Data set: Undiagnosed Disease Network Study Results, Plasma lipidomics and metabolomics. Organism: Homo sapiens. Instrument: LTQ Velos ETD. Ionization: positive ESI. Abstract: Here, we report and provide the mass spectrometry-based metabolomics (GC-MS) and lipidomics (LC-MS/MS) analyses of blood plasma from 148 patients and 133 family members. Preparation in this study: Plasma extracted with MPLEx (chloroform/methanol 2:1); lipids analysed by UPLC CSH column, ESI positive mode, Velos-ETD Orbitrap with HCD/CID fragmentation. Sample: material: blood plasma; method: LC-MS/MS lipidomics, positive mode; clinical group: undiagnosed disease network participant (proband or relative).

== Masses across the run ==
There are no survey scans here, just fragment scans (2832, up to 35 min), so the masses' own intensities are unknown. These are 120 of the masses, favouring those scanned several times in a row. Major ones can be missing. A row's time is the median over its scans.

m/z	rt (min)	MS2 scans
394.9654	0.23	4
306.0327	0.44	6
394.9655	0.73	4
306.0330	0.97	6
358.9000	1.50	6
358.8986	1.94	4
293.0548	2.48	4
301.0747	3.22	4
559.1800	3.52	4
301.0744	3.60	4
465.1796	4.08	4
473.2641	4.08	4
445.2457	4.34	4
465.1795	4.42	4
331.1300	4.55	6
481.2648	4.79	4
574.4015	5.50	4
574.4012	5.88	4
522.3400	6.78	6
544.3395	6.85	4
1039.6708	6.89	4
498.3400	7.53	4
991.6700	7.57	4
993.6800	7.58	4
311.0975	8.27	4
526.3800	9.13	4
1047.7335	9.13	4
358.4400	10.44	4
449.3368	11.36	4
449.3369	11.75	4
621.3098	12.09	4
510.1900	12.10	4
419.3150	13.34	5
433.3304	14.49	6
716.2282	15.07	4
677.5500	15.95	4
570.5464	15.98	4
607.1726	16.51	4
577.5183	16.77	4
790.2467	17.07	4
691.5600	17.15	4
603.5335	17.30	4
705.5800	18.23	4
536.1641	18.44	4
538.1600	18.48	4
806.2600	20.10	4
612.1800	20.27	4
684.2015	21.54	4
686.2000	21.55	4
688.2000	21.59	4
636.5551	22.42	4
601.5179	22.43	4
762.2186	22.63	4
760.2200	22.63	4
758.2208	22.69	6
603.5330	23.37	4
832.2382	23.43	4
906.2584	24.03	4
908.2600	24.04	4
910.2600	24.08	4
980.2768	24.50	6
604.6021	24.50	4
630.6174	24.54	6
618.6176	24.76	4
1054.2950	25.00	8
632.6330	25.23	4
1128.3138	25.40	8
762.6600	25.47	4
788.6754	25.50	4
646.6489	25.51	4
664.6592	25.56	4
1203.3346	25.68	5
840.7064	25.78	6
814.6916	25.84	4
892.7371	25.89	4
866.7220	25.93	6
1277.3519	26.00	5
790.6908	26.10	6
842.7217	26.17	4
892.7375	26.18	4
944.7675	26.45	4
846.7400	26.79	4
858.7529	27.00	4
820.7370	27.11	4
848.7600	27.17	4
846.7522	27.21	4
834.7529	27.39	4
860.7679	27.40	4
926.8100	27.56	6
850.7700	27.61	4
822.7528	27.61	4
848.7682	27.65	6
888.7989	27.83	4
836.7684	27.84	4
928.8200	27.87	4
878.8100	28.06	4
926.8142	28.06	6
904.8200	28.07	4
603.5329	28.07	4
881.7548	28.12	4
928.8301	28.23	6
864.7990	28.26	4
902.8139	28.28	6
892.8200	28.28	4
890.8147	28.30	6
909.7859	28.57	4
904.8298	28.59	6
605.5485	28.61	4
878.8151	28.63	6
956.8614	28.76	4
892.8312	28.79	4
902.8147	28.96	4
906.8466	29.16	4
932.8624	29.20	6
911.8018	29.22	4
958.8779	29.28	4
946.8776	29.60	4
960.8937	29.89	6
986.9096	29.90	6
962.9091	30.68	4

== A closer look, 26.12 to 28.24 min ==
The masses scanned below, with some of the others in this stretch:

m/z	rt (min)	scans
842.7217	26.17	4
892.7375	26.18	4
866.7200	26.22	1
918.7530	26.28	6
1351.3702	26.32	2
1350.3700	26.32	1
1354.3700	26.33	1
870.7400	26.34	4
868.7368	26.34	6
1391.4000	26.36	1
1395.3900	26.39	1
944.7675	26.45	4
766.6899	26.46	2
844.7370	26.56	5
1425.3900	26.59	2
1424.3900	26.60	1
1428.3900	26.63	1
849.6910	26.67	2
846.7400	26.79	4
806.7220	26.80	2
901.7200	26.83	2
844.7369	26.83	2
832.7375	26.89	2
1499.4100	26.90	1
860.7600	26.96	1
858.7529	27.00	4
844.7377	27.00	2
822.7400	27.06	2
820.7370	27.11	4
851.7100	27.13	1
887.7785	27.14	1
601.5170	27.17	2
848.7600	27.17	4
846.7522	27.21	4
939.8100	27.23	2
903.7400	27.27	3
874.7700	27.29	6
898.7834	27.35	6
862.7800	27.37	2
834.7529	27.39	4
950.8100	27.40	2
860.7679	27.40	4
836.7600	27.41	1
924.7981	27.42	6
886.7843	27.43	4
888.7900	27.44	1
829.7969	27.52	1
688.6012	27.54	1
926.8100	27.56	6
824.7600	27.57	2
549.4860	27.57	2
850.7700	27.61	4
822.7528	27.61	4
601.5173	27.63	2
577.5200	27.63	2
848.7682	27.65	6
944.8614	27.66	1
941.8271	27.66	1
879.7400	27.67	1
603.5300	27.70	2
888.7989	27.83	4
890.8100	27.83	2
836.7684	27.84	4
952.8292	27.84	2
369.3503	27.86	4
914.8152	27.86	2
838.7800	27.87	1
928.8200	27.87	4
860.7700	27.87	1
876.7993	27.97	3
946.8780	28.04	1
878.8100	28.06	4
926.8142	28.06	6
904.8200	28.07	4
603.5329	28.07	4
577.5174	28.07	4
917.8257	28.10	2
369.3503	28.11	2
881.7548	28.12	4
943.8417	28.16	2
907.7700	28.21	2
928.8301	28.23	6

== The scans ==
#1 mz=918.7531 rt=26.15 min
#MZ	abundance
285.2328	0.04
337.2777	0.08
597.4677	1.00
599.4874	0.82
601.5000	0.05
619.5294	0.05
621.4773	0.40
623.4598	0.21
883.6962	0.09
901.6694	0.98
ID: Best ion formula, uncertain: C59H100NO6+. Some main peaks are unassigned, so the spectrum may be mixed.

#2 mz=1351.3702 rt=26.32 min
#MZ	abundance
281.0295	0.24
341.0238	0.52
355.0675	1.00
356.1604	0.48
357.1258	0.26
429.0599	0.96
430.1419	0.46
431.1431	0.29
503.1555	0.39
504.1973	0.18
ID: Reads as siloxane background ion. This scan alone may not settle the call.

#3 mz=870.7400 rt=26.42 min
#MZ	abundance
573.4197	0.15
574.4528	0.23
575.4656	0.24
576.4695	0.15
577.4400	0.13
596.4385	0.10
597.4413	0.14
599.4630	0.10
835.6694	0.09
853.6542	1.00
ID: Best ion formula, uncertain: C55H98NO6+. The selected precursor is its M+2 isotope peak.

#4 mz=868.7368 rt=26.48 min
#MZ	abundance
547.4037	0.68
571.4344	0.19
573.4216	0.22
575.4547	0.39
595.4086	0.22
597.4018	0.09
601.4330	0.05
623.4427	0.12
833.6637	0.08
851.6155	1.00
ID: Best ion formula, uncertain: C55H98NO6+. Some main peaks are unassigned, so the spectrum may be mixed.

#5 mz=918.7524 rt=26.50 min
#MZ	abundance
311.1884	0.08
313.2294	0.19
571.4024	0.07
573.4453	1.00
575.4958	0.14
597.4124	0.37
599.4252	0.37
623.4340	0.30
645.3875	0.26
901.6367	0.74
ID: Best ion formula, uncertain: C59H100NO6+. Some main peaks are unassigned, so the spectrum may be mixed.

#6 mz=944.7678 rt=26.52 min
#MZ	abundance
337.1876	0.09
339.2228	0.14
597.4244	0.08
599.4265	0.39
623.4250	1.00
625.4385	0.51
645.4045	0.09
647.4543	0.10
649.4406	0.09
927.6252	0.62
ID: Best ion formula, uncertain: C61H102NO6+. This scan alone may not settle the call.

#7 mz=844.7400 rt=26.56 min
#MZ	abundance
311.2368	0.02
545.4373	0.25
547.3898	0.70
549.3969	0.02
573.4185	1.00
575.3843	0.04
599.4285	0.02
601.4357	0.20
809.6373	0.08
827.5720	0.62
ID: The ion is C53H98NO6+. This scan alone may not settle the call. Some main peaks are unassigned, so the spectrum may be mixed.

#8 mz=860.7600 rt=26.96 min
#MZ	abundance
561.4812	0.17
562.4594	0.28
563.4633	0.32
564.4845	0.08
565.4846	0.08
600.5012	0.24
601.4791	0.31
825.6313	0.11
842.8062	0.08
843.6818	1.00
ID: Best ion formula, uncertain: C54H100NO6+. The selected precursor is its M+2 isotope peak.

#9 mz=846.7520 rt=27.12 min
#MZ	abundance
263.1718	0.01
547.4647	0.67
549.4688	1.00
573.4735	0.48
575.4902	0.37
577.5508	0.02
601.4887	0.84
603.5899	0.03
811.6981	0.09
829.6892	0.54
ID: Best ion formula, uncertain: C53H100NO6+. Some main peaks are unassigned, so the spectrum may be mixed.

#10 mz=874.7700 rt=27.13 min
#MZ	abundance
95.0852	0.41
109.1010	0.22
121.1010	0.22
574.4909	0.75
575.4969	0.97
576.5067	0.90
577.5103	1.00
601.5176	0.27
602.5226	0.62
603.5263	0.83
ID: By mass alone: 121.1010 C9H13+, 109.1010 C8H13+, 95.0852 C7H11+. No confident formula. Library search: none.

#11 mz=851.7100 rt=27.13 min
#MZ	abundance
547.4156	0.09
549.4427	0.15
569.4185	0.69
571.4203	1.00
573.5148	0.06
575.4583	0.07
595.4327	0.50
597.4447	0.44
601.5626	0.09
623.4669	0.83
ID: The ion is C53H96NaO6+. Class: Glycerolipids. This scan alone may not settle the call.
Peak formulas, by exact mass:
  569.4185 C34H58NaO5+
  595.4327 C36H60NaO5+
  623.4669 C38H64NaO5+

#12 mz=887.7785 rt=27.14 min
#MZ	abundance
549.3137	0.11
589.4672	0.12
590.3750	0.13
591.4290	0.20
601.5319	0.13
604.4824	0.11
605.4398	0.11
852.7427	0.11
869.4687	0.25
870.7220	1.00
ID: Best ion formula, uncertain: C55H103N2O6+. This ion alone may not settle the call. Some main peaks are unassigned, so the spectrum may be mixed.

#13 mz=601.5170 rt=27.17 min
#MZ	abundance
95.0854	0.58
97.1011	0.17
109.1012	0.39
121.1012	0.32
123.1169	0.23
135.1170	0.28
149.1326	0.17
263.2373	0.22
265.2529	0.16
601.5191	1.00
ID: Ion C39H69O4+, likely [M+H-H2O]+ of C39H70O5; structure open.
Peak formulas, by exact mass:
  95.0854 C7H11+
  97.1011 C7H13+
  109.1012 C8H13+
  121.1012 C9H13+
  123.1169 C9H15+
  135.1170 C10H15+
  149.1326 C11H17+
  263.2373 C18H31O+
  265.2529 C18H33O+
  601.5191 precursor

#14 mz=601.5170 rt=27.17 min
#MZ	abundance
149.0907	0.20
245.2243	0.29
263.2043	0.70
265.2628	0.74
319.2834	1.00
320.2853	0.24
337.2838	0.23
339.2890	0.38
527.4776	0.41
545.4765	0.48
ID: Best ion formula, uncertain: C39H69O4+.

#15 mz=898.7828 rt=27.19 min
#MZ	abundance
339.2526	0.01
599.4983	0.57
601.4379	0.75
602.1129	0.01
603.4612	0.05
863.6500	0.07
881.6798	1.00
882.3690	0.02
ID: Best ion formula, uncertain: C57H104NO6+.

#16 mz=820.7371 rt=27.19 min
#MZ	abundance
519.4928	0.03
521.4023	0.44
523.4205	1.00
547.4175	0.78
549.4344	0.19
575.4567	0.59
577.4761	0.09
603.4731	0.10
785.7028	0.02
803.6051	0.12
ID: Best ion formula, uncertain: C51H98NO6+.

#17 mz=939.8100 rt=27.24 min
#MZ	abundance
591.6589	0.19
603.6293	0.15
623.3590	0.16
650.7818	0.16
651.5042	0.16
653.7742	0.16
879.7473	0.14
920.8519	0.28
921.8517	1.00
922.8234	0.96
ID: Best ion formula, uncertain: C59H107N2O6+. This ion alone may not settle the call.

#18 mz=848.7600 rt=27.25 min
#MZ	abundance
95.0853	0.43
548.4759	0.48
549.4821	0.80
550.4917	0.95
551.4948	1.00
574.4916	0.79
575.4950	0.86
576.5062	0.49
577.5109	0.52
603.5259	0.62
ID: The ion is C53H100NO6+. The selected precursor is its M+2 isotope peak.

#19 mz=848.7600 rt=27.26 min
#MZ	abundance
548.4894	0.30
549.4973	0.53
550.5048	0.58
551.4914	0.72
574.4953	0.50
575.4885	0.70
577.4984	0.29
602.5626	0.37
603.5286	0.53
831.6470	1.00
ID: The ion is C53H100NO6+. The selected precursor is its M+2 isotope peak.

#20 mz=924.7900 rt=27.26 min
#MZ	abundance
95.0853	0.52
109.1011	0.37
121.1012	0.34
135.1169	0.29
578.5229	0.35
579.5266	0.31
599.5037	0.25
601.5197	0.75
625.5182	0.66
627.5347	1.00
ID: Best ion formula, uncertain: C59H104NO6+.

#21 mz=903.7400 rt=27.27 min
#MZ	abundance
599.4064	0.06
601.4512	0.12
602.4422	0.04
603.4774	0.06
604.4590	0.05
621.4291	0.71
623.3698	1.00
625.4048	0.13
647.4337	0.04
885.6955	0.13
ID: The ion is C57H100NaO6+. This scan alone may not settle the call. Some main peaks are unassigned, so the spectrum may be mixed.

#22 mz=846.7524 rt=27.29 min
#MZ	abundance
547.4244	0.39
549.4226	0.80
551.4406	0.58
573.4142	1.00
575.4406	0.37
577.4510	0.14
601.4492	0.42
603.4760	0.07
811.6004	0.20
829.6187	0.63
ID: The ion is C53H100NO6+. This scan alone may not settle the call. Some main peaks are unassigned, so the spectrum may be mixed.

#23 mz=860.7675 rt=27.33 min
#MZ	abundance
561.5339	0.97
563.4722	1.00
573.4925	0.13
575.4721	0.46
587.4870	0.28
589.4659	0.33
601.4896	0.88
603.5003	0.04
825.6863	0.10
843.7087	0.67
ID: Best ion formula, uncertain: C54H102NO6+.

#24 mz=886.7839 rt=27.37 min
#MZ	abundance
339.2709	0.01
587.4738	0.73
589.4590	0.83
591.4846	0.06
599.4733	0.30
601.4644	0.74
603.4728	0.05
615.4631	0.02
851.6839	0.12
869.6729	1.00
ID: Best ion formula, uncertain: C56H104NO6+. Some main peaks are unassigned, so the spectrum may be mixed.

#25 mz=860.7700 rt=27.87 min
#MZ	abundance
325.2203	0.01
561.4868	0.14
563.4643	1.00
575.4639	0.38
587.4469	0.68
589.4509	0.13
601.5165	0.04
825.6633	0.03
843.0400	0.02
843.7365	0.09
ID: Best ion formula, uncertain: C54H102NO6+.

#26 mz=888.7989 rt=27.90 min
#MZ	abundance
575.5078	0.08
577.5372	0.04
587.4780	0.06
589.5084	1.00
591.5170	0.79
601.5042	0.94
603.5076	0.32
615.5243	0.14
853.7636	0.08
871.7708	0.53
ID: The ion is C56H106NO6+. Class: Glycerolipids.
Peak formulas, by exact mass:
  589.5084 C37H67NO4+•
  601.5042 C38H67NO4+•
  615.5243 C39H69NO4+•
  853.7636 C56H101O5+ loss of H2O + NH3
  871.7708 C56H103O6+ loss of NH3

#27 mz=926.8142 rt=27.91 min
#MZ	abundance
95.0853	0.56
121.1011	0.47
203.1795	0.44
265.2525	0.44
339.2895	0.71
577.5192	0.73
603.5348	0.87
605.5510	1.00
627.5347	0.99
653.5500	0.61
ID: Level 3: TG 56:5 | C59H104O6 | [M+NH4]+.
Peak formulas, by exact mass:
  95.0853 C7H11+
  121.1011 C9H13+
  203.1795 C15H23+
  265.2525 C18H33O+
  339.2895 C21H39O3+
  577.5192 C37H69O4+
  603.5348 C39H71O4+
  605.5510 C39H73O4+
  627.5347 C41H71O4+
  653.5500 C43H73O4+

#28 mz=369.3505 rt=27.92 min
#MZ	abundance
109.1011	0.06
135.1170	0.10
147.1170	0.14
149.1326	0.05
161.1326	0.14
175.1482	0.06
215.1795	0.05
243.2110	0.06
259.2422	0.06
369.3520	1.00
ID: The ion is C27H45+. Class: Steroids and steroid derivatives.
Peak formulas, by exact mass:
  109.1011 C8H13+
  135.1170 C10H15+
  147.1170 C11H15+
  149.1326 C11H17+
  161.1326 C12H17+
  175.1482 C13H19+
  215.1795 C16H23+
  243.2110 C18H27+
  259.2422 C19H31+
  369.3520 precursor

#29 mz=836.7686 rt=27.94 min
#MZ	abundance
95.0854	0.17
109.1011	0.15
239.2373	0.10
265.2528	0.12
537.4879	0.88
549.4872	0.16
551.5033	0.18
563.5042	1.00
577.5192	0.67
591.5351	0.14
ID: Lipid: TG 49:1 (C52H98O6, [M+NH4]+).
Peak formulas, by exact mass:
  95.0854 C7H11+
  109.1011 C8H13+
  239.2373 C16H31O+
  265.2528 C18H33O+
  537.4879 C34H65O4+
  549.4872 C35H65O4+
  551.5033 C35H67O4+
  563.5042 C36H67O4+
  577.5192 C37H69O4+
  591.5351 C38H71O4+

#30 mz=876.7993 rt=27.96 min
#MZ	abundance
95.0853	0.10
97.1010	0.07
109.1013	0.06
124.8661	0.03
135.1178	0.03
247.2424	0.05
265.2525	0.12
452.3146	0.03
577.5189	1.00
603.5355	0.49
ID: triacylglycerol; TG 52:2; C55H102O6; [M+NH4]+. Sum composition; the individual chains are not resolved.
Peak formulas, by exact mass:
  95.0853 C7H11+
  97.1010 C7H13+
  109.1013 C8H13+
  247.2424 C18H31+
  265.2525 C18H33O+
  577.5189 C37H69O4+
  603.5355 C39H71O4+

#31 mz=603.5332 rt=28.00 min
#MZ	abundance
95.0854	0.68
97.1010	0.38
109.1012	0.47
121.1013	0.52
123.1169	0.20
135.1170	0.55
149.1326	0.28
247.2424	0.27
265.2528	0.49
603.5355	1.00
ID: The ion is C39H71O4+. Class: Glycerolipids.
Peak formulas, by exact mass:
  95.0854 C7H11+
  97.1010 C7H13+
  109.1012 C8H13+
  121.1013 C9H13+
  123.1169 C9H15+
  135.1170 C10H15+
  149.1326 C11H17+
  247.2424 C18H31+
  265.2528 C18H33O+
  603.5355 precursor

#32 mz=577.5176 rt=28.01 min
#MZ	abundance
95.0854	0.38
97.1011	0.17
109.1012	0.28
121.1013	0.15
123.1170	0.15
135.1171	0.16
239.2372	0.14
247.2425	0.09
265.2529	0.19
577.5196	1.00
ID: The ion is C37H69O4+. Class: Glycerolipids.
Peak formulas, by exact mass:
  95.0854 C7H11+
  97.1011 C7H13+
  109.1012 C8H13+
  121.1013 C9H13+
  123.1170 C9H15+
  135.1171 C10H15+
  239.2372 C16H31O+
  247.2425 C18H31+
  265.2529 C18H33O+
  577.5196 precursor

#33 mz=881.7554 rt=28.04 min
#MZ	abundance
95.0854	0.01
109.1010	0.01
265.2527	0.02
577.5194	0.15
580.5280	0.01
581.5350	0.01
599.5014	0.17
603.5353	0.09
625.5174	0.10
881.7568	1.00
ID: Ion C55H102NaO6+, likely [M+Na]+ of C55H102O6; structure open. Class: Glycerolipids.
Peak formulas, by exact mass:
  95.0854 C7H11+
  109.1010 C8H13+
  265.2527 C18H33O+
  577.5194 C37H69O4+
  603.5353 C39H71O4+
  625.5174 C39H70NaO4+
  881.7568 precursor

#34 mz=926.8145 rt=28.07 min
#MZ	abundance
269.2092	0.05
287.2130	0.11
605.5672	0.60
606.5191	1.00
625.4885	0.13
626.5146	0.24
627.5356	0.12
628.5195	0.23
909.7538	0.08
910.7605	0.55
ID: The ion is C59H108NO6+. Class: Glycerolipids.
Peak formulas, by exact mass:
  605.5672 C43H73O+
  606.5191 C38H70O5+•
  626.5146 C40H68NO4+
  627.5356 C41H71O4+

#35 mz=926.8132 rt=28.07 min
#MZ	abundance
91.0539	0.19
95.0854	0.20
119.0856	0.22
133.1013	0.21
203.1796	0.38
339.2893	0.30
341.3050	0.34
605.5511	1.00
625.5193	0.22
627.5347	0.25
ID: Lipid: TG 56:5 (C59H104O6, [M+NH4]+).
Peak formulas, by exact mass:
  91.0539 C7H7+
  95.0854 C7H11+
  119.0856 C9H11+
  133.1013 C10H13+
  203.1796 C15H23+
  339.2893 C21H39O3+
  341.3050 C21H41O3+
  605.5511 C39H73O4+
  625.5193 C41H69O4+
  627.5347 C41H71O4+

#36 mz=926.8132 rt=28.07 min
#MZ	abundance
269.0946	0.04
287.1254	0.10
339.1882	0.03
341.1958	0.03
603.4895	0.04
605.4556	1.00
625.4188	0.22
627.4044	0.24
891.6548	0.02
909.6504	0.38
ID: Best ion formula, uncertain: C59H108NO6+. This scan alone may not settle the call. Some main peaks are unassigned, so the spectrum may be mixed.

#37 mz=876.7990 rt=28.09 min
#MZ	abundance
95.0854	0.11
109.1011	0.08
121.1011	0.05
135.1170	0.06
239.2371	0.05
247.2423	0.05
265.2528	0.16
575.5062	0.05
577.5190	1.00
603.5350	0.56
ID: Lipid: TG 52:2 (C55H102O6, [M+NH4]+).
Peak formulas, by exact mass:
  95.0854 C7H11+
  109.1011 C8H13+
  121.1011 C9H13+
  135.1170 C10H15+
  239.2371 C16H31O+
  247.2423 C18H31+
  265.2528 C18H33O+
  577.5190 C37H69O4+
  603.5350 C39H71O4+

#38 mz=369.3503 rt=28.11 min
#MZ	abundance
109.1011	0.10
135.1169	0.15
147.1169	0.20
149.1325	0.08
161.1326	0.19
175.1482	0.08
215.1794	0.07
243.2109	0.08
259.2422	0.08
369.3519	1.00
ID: The ion is C27H45+. Class: Steroids and steroid derivatives.
Peak formulas, by exact mass:
  109.1011 C8H13+
  135.1169 C10H15+
  147.1169 C11H15+
  149.1325 C11H17+
  161.1326 C12H17+
  175.1482 C13H19+
  215.1794 C16H23+
  243.2109 C18H27+
  259.2422 C19H31+
  369.3519 precursor

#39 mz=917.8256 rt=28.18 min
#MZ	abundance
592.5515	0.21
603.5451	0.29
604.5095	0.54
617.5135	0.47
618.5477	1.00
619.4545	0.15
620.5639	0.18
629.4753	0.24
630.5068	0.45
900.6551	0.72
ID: Best ion formula, uncertain: C57H109N2O6+. This ion alone may not settle the call.
Peak formulas, by exact mass:
  603.5451 C38H71N2O3+
  617.5135 C39H69O5+
  618.5477 C39H72NO4+
  620.5639 C39H74NO4+

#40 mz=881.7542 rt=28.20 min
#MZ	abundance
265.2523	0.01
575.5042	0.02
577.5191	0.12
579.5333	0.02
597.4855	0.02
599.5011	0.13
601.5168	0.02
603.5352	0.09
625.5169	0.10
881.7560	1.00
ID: Ion C55H102NaO6+, likely [M+Na]+ of C55H102O6; structure open. Class: Glycerolipids.
Peak formulas, by exact mass:
  265.2523 C18H33O+
  575.5042 C37H67O4+
  597.4855 C37H66NaO4+
  603.5352 C39H71O4+
  625.5169 C39H70NaO4+
  881.7560 precursor

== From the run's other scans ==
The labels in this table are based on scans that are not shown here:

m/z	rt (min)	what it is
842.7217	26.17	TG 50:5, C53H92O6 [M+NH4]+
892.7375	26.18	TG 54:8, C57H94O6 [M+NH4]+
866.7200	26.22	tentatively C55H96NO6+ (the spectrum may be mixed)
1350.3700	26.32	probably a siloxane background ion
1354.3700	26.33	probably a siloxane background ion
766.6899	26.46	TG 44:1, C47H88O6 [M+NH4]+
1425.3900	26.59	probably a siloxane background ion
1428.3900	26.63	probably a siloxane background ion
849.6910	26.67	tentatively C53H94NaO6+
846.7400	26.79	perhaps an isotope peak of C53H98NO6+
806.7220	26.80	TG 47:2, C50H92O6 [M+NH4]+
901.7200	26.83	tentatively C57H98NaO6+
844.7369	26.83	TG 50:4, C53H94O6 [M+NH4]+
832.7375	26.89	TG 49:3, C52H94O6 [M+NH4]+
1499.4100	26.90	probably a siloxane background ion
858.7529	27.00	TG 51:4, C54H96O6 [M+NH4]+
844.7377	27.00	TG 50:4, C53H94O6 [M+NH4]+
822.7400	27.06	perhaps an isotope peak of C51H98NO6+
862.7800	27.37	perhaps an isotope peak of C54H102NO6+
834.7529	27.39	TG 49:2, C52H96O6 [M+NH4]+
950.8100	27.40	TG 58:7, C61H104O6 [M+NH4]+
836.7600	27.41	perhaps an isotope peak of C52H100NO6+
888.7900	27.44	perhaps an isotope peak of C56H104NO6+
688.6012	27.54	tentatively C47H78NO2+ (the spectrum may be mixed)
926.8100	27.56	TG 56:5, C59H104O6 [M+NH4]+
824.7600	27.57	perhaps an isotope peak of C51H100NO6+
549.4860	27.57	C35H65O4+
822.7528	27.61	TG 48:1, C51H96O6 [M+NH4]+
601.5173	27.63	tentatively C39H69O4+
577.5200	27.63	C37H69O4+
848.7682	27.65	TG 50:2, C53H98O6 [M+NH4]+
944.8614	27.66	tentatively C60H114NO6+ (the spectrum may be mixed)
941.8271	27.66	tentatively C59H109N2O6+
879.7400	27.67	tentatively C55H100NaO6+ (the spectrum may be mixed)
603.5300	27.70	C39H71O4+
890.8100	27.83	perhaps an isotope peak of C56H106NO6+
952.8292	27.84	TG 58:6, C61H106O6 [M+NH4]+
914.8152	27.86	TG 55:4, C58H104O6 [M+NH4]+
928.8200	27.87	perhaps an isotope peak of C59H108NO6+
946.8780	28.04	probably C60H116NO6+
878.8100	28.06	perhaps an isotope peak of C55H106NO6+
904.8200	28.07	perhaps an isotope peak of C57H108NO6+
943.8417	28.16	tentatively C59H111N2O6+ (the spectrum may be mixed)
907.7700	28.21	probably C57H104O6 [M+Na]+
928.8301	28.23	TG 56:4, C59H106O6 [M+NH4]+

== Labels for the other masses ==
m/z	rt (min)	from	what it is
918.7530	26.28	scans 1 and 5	tentatively C59H100NO6+ (the spectrum may be mixed)
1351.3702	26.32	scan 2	probably a siloxane background ion
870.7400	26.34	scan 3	perhaps an isotope peak of C55H98NO6+
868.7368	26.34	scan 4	tentatively C55H98NO6+ (the spectrum may be mixed)
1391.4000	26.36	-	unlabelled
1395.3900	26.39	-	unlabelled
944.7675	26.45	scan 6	tentatively C61H102NO6+
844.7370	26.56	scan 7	probably C53H98NO6+ (the spectrum may be mixed)
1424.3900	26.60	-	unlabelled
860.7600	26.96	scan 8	perhaps an isotope peak of C54H100NO6+
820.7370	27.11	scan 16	tentatively C51H98NO6+
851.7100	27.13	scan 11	probably C53H96NaO6+
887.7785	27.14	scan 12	tentatively C55H103N2O6+ (the spectrum may be mixed)
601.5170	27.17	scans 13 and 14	probably C39H70O5 [M+H-H2O]+
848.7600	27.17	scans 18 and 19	perhaps an isotope peak of C53H100NO6+
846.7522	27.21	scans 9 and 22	tentatively C53H100NO6+ (the spectrum may be mixed)
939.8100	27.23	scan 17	tentatively C59H107N2O6+
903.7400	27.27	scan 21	probably C57H100NaO6+ (the spectrum may be mixed)
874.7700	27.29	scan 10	unlabelled
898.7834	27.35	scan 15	tentatively C57H104NO6+
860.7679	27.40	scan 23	tentatively C54H102NO6+
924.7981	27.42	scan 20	perhaps an isotope peak of C59H104NO6+
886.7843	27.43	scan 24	tentatively C56H104NO6+ (the spectrum may be mixed)
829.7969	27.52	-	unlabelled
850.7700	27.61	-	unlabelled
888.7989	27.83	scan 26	C56H106NO6+
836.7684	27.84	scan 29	TG 49:1, C52H98O6 [M+NH4]+
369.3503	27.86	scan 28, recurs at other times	C27H45+ (perhaps background, or a peak's tail)
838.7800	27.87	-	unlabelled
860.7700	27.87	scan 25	tentatively C54H102NO6+
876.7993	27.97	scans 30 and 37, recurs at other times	TG 52:2, C55H102O6 [M+NH4]+ (perhaps background, or a peak's tail)
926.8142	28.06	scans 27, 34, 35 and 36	TG 56:5, C59H104O6 [M+NH4]+
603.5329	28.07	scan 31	C39H71O4+
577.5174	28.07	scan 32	C37H69O4+
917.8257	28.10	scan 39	tentatively C57H109N2O6+
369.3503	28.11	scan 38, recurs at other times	C27H45+ (perhaps background, or a peak's tail)
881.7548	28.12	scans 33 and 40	probably C55H102O6 [M+Na]+